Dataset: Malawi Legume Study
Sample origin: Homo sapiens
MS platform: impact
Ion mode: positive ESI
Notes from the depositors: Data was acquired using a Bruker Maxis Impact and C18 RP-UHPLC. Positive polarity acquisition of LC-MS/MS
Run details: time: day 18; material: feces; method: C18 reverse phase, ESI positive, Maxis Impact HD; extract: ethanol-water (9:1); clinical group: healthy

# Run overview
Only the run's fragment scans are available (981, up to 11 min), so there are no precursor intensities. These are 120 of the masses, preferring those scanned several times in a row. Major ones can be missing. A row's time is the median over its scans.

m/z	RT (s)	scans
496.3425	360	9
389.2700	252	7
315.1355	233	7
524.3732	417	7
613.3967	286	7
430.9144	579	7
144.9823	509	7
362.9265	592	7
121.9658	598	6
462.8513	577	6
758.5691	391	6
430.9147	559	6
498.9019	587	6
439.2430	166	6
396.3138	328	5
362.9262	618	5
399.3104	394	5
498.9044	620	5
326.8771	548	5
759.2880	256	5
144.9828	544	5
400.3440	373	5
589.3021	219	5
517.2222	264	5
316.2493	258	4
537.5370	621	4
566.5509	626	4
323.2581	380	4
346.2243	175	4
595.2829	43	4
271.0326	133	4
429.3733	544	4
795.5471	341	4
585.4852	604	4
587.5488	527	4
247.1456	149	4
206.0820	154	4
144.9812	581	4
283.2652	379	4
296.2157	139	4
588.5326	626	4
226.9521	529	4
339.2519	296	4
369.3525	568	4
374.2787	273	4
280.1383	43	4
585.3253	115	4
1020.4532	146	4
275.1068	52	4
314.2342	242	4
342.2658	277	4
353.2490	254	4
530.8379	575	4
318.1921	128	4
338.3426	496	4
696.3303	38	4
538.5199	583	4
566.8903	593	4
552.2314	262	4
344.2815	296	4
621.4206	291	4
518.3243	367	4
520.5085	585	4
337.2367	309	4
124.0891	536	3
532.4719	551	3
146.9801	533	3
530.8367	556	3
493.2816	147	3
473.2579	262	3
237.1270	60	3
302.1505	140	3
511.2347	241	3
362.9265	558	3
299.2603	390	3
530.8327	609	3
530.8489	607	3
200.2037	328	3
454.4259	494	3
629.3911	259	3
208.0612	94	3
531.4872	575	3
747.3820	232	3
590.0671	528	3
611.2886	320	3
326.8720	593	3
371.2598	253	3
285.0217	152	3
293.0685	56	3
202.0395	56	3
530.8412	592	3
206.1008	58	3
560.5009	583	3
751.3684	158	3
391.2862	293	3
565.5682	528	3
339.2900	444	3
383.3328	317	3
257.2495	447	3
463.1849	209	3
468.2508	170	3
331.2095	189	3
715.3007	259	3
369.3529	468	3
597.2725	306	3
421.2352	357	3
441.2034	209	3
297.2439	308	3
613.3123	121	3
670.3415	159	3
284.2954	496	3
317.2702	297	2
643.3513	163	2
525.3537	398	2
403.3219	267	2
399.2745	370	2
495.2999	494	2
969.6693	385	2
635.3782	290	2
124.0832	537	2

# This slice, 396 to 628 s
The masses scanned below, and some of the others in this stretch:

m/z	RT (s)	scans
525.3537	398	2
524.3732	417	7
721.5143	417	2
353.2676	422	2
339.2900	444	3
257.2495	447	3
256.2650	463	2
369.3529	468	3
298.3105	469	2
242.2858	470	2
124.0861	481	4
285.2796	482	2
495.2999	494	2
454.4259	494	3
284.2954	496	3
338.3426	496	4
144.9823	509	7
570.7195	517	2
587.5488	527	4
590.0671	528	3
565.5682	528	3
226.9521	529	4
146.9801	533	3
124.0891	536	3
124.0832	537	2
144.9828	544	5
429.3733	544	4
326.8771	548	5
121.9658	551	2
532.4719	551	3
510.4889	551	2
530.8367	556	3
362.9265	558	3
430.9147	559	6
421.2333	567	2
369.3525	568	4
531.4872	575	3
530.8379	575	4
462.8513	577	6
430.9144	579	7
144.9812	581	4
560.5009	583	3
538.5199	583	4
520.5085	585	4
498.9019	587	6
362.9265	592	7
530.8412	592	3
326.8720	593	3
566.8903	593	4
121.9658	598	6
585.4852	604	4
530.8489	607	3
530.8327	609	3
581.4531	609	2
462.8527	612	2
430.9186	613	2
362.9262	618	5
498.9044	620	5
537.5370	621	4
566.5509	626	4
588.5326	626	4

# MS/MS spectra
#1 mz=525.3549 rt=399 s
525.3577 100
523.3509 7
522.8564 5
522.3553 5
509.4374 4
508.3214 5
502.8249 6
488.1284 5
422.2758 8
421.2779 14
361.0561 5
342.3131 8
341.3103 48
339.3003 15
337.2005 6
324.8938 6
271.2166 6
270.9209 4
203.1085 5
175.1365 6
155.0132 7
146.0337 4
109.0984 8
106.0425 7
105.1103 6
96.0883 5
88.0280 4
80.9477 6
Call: No formula scored well. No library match.

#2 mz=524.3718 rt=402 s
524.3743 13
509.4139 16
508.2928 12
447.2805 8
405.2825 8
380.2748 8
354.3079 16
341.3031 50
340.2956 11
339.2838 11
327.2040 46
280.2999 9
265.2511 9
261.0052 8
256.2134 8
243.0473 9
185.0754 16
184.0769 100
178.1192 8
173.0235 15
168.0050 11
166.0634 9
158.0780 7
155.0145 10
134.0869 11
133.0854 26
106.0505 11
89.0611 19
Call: Peaks explained: 341.3031 C21H41O3+, 265.2511 C18H33O+, 184.0769 C12H10NO+, 168.0050 C3H7NO5P+, 166.0634 C5H13NO3P+, 106.0505 C3H8NO3+. Ion formula probably C26H55NO7P+.

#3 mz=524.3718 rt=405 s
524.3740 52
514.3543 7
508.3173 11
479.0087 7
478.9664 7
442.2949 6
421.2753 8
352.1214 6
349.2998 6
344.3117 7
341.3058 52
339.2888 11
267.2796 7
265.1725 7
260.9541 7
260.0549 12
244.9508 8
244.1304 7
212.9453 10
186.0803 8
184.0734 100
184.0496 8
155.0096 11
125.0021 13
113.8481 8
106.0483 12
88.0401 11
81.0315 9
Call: Ion formula C26H55NO7P+; adduct and structure open. Class: Glycerophospholipids.

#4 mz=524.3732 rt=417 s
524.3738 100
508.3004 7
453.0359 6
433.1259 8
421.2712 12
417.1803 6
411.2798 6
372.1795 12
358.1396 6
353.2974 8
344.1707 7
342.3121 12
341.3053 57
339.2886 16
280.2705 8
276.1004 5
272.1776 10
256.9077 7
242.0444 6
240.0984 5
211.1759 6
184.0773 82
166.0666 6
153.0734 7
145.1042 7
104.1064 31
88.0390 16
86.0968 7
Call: Ion formula C26H55NO7P+; adduct and structure open. Class: Glycerophospholipids.

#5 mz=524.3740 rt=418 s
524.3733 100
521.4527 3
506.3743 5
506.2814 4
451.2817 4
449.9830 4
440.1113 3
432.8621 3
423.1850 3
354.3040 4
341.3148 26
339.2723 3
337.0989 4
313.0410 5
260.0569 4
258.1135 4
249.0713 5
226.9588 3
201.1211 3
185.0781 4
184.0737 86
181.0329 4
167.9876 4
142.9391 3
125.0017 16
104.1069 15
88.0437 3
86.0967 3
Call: Peaks explained: 451.2817 C22H44O7P+, 184.0737 C5H15NO4P+, 104.1069 C5H14NO+. lysophosphatidylcholine; LPC 18:0; C26H54NO7P; [M+H]+.

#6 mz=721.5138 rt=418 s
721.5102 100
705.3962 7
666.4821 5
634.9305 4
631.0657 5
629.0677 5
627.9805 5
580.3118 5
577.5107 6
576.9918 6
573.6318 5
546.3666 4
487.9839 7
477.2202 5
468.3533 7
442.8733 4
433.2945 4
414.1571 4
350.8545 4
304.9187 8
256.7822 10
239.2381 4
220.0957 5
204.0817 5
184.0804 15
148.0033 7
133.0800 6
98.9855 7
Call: Ion formula probably C40H75NaO7P+. This ion alone may not settle the call.

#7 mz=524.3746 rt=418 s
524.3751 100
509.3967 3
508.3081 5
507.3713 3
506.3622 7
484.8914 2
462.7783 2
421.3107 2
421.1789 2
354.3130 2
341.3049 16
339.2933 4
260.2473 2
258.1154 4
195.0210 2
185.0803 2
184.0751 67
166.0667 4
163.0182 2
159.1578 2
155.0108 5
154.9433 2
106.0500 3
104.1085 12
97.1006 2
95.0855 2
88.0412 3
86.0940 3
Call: Tentative: LPC 18:0 (C26H54NO7P, [M+H]+).

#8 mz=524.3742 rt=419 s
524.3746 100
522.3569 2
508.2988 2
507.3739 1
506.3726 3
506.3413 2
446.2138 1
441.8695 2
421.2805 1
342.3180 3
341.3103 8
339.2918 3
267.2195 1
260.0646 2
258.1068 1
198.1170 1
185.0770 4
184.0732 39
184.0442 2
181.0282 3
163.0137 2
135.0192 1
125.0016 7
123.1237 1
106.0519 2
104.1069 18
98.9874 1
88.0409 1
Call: lysophosphatidylcholine; LPC 18:0; C26H54NO7P; [M+H]+. The spectrum gives chain length, not branching or attachment site.

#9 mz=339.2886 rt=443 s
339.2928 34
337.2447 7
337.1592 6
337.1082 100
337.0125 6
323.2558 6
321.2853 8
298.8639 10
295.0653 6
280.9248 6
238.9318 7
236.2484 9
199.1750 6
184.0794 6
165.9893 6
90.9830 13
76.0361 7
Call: Ion formula probably C21H39O3+. This scan alone may not settle the call. Some main peaks are unassigned, so the spectrum may be mixed.

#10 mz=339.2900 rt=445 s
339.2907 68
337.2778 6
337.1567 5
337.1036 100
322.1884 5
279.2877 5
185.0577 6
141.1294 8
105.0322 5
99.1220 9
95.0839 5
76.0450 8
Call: Ion formula probably C21H39O3+. This scan alone may not settle the call. Some main peaks are unassigned, so the spectrum may be mixed.

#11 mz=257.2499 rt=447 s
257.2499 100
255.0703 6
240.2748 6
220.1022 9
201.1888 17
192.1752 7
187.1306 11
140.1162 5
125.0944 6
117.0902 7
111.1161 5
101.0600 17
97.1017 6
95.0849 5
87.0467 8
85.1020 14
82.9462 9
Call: Ion formula C16H33O2+; adduct and structure open. This scan alone may not settle the call.

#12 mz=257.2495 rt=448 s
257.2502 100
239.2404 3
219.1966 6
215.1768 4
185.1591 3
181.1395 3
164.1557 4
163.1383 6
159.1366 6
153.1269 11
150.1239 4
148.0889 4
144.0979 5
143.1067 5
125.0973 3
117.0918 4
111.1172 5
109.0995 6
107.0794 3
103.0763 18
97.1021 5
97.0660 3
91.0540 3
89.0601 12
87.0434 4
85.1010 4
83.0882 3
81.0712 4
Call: Small ions: 117.0918 C6H13O2+, 111.1172 C8H15+, 103.0763 C5H11O2+, 97.1021 C7H13+, 89.0601 C4H9O2+. Often a marker: 89.0601 (polyethylene glycol unit); isomers are possible. Formula candidates: C16H33O2+, score 0.46. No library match.

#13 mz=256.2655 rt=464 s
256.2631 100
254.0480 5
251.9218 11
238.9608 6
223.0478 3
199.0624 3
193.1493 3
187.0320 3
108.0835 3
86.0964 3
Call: Ion formula probably C16H34NO+. This scan alone may not settle the call.

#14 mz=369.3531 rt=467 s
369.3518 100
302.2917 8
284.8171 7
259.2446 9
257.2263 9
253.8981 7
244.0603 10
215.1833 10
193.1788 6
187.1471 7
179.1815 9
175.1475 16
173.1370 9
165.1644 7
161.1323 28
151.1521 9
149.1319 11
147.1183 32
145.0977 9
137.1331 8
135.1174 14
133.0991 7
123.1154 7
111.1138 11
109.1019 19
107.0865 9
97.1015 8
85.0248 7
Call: Assigned product ions: 175.1475 C13H19+, 161.1323 C12H17+, 109.1019 C8H13+. Ion formula probably C27H45+.

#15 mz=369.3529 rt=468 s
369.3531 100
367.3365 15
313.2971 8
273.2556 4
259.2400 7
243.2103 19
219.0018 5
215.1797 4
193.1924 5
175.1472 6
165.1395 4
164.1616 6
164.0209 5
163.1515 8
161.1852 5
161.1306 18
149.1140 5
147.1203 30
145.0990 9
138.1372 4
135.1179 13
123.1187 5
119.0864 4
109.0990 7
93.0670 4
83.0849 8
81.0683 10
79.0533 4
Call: Ion formula probably C27H45+.

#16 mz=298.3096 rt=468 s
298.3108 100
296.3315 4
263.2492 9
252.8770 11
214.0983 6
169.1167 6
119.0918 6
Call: Ion formula probably C19H40NO+.

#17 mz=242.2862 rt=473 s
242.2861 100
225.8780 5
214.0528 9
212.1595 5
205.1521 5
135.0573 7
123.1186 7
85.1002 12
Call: Ion formula probably C16H36N+. This scan alone may not settle the call.

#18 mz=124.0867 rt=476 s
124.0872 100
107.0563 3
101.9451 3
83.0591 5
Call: Ion formula C6H10N3+; adduct and structure open.

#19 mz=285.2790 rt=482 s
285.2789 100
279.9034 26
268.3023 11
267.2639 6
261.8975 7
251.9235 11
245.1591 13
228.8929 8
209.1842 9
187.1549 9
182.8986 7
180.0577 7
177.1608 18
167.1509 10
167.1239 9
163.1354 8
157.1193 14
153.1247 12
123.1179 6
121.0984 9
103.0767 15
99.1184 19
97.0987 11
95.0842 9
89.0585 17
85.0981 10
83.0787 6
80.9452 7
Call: Fragment formulas: 123.1179 C9H15+, 103.0767 C5H11O2+. Ion formula probably C18H37O2+.

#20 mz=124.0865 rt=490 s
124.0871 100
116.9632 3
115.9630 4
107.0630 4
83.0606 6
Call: Ion formula C6H10N3+; adduct and structure open.

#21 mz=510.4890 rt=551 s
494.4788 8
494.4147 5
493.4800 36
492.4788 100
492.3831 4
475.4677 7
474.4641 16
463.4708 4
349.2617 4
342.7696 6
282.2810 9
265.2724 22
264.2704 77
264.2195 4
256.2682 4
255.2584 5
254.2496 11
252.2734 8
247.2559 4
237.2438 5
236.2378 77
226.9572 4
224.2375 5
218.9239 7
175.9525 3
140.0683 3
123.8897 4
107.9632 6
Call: ceramide; Cer 32:1;O2; C32H63NO3; [M+H]+.

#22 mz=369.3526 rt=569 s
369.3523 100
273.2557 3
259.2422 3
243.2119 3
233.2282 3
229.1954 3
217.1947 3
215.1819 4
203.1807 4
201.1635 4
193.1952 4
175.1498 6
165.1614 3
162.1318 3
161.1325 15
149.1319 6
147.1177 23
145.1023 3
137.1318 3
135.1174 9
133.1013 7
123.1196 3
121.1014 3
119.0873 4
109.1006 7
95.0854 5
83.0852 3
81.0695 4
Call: Ion formula C27H45+; adduct and structure open.

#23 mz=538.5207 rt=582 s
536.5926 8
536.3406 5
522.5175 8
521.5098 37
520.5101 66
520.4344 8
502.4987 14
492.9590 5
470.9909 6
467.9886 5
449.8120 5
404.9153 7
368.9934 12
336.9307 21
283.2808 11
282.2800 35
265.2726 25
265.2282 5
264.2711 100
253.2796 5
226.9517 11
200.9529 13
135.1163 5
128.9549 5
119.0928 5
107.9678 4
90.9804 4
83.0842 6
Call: Fragments: 520.5101 C34H66NO2+, 502.4987 C34H64NO+, 282.2800 C18H36NO+. Level 3: Cer 18:1;O2/16:0 | C34H67NO3 | [M+H]+. Double-bond positions are not determined.

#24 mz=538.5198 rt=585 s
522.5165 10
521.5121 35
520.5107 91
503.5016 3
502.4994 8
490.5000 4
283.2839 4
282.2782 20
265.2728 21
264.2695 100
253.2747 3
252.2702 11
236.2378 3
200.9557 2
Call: Lipid: Cer 18:1;O2/16:0 (C34H67NO3, [M+H]+).

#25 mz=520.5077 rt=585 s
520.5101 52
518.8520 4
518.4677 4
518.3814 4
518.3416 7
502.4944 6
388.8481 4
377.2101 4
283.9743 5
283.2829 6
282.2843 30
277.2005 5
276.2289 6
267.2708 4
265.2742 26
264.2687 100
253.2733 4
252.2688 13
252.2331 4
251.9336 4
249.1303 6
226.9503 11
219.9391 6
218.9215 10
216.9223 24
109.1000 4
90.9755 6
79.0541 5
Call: Comes out with scan 23, and the two masses fit one molecule, C34H67NO3, as [M+H]+ there and [M+H-H2O]+ here. That would make the ion C34H66NO2+.

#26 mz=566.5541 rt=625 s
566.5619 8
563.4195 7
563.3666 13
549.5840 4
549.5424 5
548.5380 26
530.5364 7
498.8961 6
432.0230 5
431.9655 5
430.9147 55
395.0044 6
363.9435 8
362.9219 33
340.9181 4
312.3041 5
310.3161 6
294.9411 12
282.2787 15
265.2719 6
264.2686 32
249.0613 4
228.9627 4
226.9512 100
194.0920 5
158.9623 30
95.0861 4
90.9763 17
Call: Assigned ions: 548.5380 C36H70NO2+, 264.2686 C18H34N+. Level 3: Cer 18:1;O2/18:0 | C36H71NO3 | [M+H]+. Double-bond positions are not determined.

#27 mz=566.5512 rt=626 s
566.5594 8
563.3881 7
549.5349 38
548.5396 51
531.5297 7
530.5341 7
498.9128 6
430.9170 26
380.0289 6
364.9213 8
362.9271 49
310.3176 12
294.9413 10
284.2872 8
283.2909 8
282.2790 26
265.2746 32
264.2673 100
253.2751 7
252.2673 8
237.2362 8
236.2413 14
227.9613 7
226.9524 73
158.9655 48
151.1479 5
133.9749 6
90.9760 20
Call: Level 3: Cer 18:1;O2/18:0 | C36H71NO3 | [M+H]+. Double-bond positions are not determined.

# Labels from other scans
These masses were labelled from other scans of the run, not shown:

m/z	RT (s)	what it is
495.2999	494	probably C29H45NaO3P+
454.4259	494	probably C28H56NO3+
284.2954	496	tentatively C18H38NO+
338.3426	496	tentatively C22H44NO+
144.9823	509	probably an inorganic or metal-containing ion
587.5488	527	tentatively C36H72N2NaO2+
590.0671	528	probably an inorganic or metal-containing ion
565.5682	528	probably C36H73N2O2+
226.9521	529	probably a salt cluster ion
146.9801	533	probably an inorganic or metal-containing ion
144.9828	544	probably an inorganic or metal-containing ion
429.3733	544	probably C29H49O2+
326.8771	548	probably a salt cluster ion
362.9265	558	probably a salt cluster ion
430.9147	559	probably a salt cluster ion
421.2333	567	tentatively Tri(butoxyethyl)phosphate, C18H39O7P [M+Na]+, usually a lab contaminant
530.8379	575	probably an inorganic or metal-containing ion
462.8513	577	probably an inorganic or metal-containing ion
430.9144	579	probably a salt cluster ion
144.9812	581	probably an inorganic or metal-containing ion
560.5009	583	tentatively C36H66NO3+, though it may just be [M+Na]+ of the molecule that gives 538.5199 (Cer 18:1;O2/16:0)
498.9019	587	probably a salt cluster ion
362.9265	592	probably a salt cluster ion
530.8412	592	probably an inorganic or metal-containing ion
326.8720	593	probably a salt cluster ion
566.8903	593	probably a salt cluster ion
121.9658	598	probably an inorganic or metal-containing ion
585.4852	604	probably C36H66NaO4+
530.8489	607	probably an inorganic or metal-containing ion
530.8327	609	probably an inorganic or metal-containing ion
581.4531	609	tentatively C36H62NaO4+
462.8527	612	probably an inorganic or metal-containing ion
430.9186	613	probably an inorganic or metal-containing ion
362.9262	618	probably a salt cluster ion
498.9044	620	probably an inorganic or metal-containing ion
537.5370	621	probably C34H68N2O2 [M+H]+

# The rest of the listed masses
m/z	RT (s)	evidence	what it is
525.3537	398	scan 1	unknown
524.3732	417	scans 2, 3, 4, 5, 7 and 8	LPC 18:0, C26H54NO7P [M+H]+
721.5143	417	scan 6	tentatively C40H75NaO7P+
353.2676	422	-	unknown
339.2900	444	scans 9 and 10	tentatively C21H39O3+ (the spectrum may be mixed)
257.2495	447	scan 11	probably C16H33O2+
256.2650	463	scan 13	tentatively C16H34NO+
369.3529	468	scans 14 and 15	tentatively C27H45+
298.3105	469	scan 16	tentatively C19H40NO+
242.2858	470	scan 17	tentatively C16H36N+
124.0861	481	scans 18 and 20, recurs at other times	probably C6H10N3+ (perhaps background, or a peak's tail)
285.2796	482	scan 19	tentatively C18H37O2+
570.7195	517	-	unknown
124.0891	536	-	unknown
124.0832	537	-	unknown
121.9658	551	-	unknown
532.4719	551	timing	probably [M+Na]+ of the molecule that gives 510.4889 (Cer 32:1;O2)
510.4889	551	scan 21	Cer 32:1;O2, C32H63NO3 [M+H]+
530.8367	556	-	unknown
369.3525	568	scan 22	C27H45+
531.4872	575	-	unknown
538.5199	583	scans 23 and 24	Cer 18:1;O2/16:0, C34H67NO3 [M+H]+
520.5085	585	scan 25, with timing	probably [M+H-H2O]+ of the molecule that gives 538.5199 (Cer 18:1;O2/16:0)
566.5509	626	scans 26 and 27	Cer 18:1;O2/18:0, C36H71NO3 [M+H]+
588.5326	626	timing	probably [M+Na]+ of the molecule that gives 566.5509 (Cer 18:1;O2/18:0)

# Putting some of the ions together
- At 551 s, 2 masses probably come from one molecule, Cer 32:1;O2 (C32H63NO3): 510.4889 [M+H]+ and 532.4719 [M+Na]+.
- At 583 s, 2 masses probably come from one molecule, Cer 18:1;O2/16:0 (C34H67NO3): 538.5199 [M+H]+ and 520.5085 [M+H-H2O]+.
- At 626 s, 2 masses probably come from one molecule, Cer 18:1;O2/18:0 (C36H71NO3): 566.5509 [M+H]+ and 588.5326 [M+Na]+.